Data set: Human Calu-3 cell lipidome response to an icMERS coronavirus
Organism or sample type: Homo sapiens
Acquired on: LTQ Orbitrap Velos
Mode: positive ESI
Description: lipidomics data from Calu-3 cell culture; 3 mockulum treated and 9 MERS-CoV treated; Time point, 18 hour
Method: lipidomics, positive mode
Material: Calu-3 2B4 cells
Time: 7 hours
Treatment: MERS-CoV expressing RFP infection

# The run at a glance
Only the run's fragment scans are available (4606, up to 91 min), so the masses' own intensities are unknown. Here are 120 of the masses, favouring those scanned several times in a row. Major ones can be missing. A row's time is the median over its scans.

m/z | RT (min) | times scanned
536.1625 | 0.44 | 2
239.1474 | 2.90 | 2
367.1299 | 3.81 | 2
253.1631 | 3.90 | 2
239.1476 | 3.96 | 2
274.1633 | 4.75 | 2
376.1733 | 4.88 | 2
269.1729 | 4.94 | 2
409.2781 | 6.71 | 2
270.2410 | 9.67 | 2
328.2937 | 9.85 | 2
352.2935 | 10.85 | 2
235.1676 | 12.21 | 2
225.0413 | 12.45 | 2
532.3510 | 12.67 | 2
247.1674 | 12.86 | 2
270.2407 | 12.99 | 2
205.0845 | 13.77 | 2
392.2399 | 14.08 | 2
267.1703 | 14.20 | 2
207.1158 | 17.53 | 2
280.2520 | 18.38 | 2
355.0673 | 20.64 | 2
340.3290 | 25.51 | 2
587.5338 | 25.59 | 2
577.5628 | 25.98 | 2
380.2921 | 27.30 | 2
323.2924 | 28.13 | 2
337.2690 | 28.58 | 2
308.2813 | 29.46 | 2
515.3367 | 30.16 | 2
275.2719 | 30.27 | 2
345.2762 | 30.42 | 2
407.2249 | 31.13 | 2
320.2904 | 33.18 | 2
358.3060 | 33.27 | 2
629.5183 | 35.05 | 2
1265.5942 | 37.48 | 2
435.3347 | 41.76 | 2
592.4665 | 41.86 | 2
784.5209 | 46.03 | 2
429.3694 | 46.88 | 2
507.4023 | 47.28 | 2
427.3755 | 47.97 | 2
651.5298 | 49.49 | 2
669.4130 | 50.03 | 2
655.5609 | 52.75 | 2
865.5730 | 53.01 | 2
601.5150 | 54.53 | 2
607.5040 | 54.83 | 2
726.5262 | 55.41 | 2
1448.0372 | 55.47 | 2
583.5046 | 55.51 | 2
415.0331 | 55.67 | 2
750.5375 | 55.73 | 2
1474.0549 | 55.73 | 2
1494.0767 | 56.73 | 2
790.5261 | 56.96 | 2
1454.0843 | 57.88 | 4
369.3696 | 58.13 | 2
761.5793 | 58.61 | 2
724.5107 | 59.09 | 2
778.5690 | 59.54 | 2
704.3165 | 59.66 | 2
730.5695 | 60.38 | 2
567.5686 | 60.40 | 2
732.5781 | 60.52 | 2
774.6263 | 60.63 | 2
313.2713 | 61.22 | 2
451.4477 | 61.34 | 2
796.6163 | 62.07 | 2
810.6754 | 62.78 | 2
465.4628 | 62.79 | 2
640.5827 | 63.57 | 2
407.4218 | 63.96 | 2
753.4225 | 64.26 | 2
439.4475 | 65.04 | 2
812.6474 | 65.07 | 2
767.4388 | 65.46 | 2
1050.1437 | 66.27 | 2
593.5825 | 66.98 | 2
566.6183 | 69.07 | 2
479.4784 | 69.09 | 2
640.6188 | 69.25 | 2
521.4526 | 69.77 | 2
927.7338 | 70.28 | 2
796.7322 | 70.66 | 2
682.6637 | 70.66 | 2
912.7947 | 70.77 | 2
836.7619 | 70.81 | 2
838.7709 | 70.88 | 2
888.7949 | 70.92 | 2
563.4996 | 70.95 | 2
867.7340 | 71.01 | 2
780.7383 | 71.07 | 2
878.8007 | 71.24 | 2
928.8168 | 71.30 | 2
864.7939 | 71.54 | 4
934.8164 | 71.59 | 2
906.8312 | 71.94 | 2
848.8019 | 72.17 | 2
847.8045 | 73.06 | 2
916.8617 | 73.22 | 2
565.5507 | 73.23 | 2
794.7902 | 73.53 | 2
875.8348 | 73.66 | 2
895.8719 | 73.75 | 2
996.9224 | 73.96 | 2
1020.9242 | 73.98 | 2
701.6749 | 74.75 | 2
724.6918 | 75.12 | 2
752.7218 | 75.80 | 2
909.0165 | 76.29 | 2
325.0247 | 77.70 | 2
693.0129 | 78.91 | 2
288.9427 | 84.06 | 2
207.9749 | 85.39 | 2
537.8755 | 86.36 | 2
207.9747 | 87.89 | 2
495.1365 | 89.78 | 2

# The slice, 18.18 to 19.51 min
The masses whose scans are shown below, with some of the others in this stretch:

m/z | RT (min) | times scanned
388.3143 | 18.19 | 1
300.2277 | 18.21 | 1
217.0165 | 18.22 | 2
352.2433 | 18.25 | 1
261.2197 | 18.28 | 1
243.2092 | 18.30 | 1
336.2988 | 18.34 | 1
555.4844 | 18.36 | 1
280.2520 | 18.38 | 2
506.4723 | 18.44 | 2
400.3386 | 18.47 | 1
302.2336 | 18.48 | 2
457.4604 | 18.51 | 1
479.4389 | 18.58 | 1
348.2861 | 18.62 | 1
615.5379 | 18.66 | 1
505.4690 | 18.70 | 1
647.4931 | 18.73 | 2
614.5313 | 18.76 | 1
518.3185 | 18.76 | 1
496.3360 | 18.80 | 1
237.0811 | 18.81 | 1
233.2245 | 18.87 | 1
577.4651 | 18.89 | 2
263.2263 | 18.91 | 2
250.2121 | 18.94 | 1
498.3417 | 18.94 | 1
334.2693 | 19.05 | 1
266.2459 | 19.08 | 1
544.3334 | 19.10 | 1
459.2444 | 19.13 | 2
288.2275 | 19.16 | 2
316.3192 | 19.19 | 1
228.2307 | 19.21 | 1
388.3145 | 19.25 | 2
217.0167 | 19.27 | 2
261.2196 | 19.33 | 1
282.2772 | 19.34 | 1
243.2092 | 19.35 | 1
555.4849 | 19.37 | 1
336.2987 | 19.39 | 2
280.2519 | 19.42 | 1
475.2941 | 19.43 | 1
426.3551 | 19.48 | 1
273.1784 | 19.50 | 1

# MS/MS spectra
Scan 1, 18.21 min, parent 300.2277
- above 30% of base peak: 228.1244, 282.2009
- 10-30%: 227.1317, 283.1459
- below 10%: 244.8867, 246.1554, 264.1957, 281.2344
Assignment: The ion is C18H31NNaO+. Another ion of the same compound would help confirm this. Much of the strong signal is not assigned to this ion.

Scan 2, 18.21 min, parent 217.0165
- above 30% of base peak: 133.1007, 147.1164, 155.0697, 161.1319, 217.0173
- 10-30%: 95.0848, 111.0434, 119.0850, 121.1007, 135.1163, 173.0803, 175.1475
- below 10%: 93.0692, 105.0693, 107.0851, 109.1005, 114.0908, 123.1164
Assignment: Small ions: 93.0692 C7H9+. No formula scored well. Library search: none.

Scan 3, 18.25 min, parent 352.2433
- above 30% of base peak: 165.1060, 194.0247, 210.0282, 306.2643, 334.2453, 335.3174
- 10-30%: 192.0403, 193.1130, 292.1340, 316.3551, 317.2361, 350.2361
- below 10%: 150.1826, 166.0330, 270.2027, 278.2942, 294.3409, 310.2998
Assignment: Best ion formula, uncertain: C18H35NNaO4+. A better scan would help confirm this. Much of the strong signal is not assigned to this ion.

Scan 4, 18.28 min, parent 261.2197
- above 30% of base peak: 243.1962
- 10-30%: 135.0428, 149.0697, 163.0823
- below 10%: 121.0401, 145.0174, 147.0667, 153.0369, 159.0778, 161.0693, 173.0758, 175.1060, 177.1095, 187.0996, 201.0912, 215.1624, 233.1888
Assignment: Best ion formula, uncertain: C18H29O+. A better scan would help confirm this. Much of the strong signal is not assigned to this ion.

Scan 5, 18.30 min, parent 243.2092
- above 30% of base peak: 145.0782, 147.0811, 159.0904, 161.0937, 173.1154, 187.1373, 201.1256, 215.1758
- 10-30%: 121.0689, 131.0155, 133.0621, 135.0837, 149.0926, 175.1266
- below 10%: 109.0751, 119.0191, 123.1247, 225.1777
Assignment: Best ion formula, uncertain: C18H27+. Another ion of the same compound would help confirm this. Much of the strong signal is not assigned to this ion.

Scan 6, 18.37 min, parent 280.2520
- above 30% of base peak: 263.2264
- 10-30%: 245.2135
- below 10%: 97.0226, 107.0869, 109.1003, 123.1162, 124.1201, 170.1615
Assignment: Losses from the precursor: NH3 to 263.2264. No formula scored well. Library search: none.

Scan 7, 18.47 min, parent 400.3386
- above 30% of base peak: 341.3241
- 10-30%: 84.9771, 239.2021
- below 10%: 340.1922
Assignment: The ion is C23H46NO4+. A better scan would help confirm this. Much of the strong signal is not assigned to this ion.

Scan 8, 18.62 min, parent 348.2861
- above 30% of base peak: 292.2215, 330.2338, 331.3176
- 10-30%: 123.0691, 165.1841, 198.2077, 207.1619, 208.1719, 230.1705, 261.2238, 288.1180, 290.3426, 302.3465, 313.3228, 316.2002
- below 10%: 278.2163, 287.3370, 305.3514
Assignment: Best ion formula, uncertain: C20H39NNaO2+. Another ion of the same compound would help confirm this.

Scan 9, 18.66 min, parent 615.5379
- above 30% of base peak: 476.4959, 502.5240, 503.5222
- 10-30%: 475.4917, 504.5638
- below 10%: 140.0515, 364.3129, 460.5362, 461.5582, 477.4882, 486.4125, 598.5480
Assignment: Reads as inorganic or metal-containing ion.

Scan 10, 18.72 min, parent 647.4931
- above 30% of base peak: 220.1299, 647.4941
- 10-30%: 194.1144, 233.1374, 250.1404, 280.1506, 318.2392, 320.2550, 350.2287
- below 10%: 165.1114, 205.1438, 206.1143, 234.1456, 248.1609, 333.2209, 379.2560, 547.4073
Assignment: Likely formula C36H68N2O6 ([M+Na]+, ion C36H68N2NaO6+).
Peak assignments: 194.1144 C9H17NNaO2+; 206.1143 C10H17NNaO2+; 220.1299 C11H19NNaO2+; 233.1374 C11H21O5+; 234.1456 C12H21NNaO2+; 248.1609 C13H23NNaO2+; 250.1404 C12H21NNaO3+; 280.1506 C13H23NNaO4+; 318.2392 C18H33NNaO2+; 320.2550 C18H35NNaO2+; 350.2287 C18H33NNaO4+; 647.4941 precursor

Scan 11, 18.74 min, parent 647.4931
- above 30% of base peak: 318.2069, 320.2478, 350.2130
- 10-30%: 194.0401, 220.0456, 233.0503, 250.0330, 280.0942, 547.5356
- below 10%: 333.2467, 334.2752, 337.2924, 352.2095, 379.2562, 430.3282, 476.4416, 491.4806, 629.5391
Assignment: Best ion formula, uncertain: C36H68N2NaO6+. A better scan would help confirm this.

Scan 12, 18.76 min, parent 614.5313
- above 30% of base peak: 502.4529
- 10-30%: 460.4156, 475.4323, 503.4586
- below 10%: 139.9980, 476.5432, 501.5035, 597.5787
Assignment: Reads as inorganic or metal-containing ion. A better scan would help confirm this.

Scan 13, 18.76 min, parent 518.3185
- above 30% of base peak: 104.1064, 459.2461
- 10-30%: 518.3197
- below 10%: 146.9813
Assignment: Likely the lipid LPC 16:0 (C24H50NO7P, [M+Na]+).
Peak assignments: 104.1064 C5H14NO+; 459.2461 C21H41NaO7P+ loss of C3H9N; 518.3197 precursor

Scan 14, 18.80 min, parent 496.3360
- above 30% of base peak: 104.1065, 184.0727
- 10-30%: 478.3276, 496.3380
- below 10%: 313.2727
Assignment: Comes out with scan 13, and together they fit one molecule, C24H50NO7P, as [M+Na]+ there and [M+H]+ here. LPC 16:0, C24H50NO7P, [M+H]+; lysophosphatidylcholine by its class-specific fragments.
Peak assignments: 104.1065 C5H14NO+; 184.0727 C5H15NO4P+; 478.3276 C24H49NO6P+ loss of H2O; 496.3380 precursor

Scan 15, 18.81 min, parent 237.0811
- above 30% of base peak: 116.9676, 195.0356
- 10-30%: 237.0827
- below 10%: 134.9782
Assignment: Reads as inorganic or metal-containing ion.

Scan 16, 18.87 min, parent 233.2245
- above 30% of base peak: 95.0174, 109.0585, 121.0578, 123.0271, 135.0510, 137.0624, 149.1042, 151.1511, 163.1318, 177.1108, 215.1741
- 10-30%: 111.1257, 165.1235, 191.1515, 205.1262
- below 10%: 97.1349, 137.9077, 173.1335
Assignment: The ion is C17H29+. A better scan would help confirm this. Much of the strong signal is not assigned to this ion.

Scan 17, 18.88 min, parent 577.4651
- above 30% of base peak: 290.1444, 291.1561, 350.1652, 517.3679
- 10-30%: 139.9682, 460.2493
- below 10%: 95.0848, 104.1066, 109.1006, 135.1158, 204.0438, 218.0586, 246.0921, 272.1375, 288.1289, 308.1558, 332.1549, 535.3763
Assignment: Best ion formula, uncertain: C36H62N2NaO2+. Another ion of the same compound would help confirm this. Much of the strong signal is not assigned to this ion.

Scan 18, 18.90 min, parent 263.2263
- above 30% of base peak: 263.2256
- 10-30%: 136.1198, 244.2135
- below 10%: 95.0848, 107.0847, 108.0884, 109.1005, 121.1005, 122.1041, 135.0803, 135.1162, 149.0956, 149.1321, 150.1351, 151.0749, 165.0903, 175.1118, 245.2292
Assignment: No formula scored well. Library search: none.

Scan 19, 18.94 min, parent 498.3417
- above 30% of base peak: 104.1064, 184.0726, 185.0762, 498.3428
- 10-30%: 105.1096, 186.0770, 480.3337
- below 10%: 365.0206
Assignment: Best ion formula, uncertain: C24H51NO7P+. The selected precursor is its M+2 isotope peak.

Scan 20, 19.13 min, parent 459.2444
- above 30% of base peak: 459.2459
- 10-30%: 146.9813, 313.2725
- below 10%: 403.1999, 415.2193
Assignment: Tentatively C=COP(=O)(O)OCC(O)COC(=O)CCCCCCCCCCCCCCC or a related isomer (C21H41O7P, [M+Na]+). Class: Glycerophospholipids.
Ranked candidates for C21H41O7P [M+Na]+: C=COP(=O)(O)OCC(O)COC(=O)CCCCCCCCCCCCCCC (0.25); CCCCCCCCCCCCCCCC(=O)OCC(O)COP1(=O)OCCO1 (in silico) (0.10); none of these (0.65)
Peak assignments: 146.9813 C2H5NaO4P+; 313.2725 C19H37O3+; 415.2193 C19H37NaO6P+ loss of C2H4O; 459.2459 precursor

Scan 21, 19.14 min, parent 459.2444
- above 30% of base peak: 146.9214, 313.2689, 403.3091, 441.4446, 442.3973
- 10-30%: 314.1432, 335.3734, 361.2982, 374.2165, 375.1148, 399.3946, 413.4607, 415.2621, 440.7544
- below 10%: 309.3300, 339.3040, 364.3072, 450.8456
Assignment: Best ion formula, uncertain: C21H41NaO7P+. A better scan would help confirm this.

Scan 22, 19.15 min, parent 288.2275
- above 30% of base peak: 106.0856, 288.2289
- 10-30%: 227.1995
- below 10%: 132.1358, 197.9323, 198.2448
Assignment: The ion is C17H31NNaO+. Another ion of the same compound would help confirm this.

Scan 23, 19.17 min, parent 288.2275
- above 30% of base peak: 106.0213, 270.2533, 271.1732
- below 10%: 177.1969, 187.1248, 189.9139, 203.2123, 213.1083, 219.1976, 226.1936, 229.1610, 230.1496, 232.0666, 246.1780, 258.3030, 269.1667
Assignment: The ion is C17H31NNaO+. Another ion of the same compound would help confirm this. Much of the strong signal is not assigned to this ion.

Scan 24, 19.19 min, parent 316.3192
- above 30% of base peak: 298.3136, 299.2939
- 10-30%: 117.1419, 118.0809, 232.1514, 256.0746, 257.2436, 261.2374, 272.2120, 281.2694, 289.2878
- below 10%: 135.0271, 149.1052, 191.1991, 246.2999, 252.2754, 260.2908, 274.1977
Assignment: Tentatively FA 19:0, CCCCCCCCCCCCCCCCCCC(=O)O or a related isomer (C19H38O2, [M+NH4]+).

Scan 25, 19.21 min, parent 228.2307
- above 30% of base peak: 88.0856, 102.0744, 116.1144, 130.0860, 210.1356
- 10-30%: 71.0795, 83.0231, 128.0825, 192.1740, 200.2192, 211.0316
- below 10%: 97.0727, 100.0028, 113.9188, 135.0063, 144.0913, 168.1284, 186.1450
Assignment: Best ion formula, uncertain: C14H30NO+. A better scan would help confirm this. Much of the strong signal is not assigned to this ion.

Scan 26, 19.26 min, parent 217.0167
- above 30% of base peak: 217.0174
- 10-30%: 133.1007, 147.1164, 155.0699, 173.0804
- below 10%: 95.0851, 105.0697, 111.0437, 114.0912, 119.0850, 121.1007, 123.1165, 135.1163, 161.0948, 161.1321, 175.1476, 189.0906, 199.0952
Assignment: Small ions: 111.0437 C6H7O2+. No formula scored well. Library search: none.

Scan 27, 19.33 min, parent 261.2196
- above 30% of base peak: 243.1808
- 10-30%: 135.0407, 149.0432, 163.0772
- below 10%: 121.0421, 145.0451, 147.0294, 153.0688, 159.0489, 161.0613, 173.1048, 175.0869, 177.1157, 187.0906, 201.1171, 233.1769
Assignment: Best ion formula, uncertain: C18H29O+. A better scan would help confirm this. Much of the strong signal is not assigned to this ion.

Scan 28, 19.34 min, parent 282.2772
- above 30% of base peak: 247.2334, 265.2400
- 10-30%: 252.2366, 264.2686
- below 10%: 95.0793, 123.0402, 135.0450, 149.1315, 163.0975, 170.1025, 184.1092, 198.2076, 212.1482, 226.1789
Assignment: The ion is C18H36NO+.

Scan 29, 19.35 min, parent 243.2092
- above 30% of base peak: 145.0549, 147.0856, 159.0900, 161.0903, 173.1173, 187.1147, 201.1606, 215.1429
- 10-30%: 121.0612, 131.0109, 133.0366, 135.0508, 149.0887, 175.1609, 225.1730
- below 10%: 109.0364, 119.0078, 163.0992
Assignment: The ion is C18H27+. A better scan would help confirm this. Much of the strong signal is not assigned to this ion.

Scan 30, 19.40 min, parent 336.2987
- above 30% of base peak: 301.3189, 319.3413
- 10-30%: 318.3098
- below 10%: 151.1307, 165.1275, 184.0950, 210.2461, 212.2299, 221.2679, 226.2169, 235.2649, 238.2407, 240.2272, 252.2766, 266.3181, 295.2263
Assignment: Best ion formula, uncertain: C20H38N3O+. A better scan would help confirm this. Much of the strong signal is not assigned to this ion.

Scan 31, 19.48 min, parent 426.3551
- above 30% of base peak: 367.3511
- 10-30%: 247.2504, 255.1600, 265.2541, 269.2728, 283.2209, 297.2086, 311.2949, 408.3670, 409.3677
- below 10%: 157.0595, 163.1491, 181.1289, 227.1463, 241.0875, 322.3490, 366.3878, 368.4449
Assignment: Best ion formula, uncertain: C25H48NO4+.

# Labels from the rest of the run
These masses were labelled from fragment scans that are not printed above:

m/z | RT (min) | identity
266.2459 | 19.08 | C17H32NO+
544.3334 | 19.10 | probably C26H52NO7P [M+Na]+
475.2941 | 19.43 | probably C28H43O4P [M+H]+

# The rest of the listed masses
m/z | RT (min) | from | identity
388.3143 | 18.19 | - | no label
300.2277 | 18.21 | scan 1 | probably C18H31NNaO+ (the spectrum may be mixed)
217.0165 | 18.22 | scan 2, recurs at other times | no label (perhaps background, or a peak's tail)
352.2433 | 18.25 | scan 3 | tentatively C18H35NNaO4+ (the spectrum may be mixed)
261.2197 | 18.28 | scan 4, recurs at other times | tentatively C18H29O+ (the spectrum may be mixed) (perhaps background, or a peak's tail)
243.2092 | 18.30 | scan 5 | tentatively C18H27+ (the spectrum may be mixed)
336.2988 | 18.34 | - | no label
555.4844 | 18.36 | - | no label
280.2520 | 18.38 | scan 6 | no label
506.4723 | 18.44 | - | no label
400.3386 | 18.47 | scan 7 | probably C23H46NO4+ (the spectrum may be mixed)
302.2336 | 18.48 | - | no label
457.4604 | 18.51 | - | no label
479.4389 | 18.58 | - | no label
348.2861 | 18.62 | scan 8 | tentatively C20H39NNaO2+
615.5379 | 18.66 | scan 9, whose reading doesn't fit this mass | no label
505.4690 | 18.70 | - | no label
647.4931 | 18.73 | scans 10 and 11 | probably C36H68N2O6 [M+Na]+
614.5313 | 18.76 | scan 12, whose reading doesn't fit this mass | no label
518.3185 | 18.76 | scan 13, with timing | probably [M+Na]+ of the molecule that gives 496.3360 (LPC 16:0)
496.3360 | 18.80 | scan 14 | LPC 16:0, C24H50NO7P [M+H]+
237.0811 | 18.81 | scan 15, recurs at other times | probably an inorganic or metal-containing ion (perhaps background, or a peak's tail)
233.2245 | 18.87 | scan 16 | probably C17H29+ (the spectrum may be mixed)
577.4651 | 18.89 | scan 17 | tentatively C36H62N2NaO2+ (the spectrum may be mixed)
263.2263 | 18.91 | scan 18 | no label
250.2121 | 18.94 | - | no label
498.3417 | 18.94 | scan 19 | perhaps an isotope peak of C24H51NO7P+
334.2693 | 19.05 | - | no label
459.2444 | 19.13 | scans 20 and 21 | tentatively C=COP(=O)(O)OCC(O)COC(=O)CCCCCCCCCCCCCCC or an isomer, C21H41O7P [M+Na]+
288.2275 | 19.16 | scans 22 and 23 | probably C17H31NNaO+
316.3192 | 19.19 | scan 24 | tentatively FA 19:0 or an isomer, C19H38O2 [M+NH4]+
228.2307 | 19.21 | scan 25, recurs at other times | tentatively C14H30NO+ (the spectrum may be mixed) (perhaps background, or a peak's tail)
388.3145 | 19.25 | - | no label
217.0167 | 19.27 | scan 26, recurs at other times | no label (perhaps background, or a peak's tail)
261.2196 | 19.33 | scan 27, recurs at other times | tentatively C18H29O+ (the spectrum may be mixed) (perhaps background, or a peak's tail)
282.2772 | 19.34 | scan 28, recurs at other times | probably C18H36NO+ (perhaps background, or a peak's tail)
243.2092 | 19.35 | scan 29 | probably C18H27+ (the spectrum may be mixed)
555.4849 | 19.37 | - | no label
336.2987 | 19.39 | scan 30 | tentatively C20H38N3O+ (the spectrum may be mixed)
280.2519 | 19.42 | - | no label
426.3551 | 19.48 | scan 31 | tentatively C25H48NO4+
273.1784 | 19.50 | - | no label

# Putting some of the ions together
- At 18.80 min, 2 masses probably come from one molecule, LPC 16:0 (C24H50NO7P): 496.3360 [M+H]+ and 518.3185 [M+Na]+.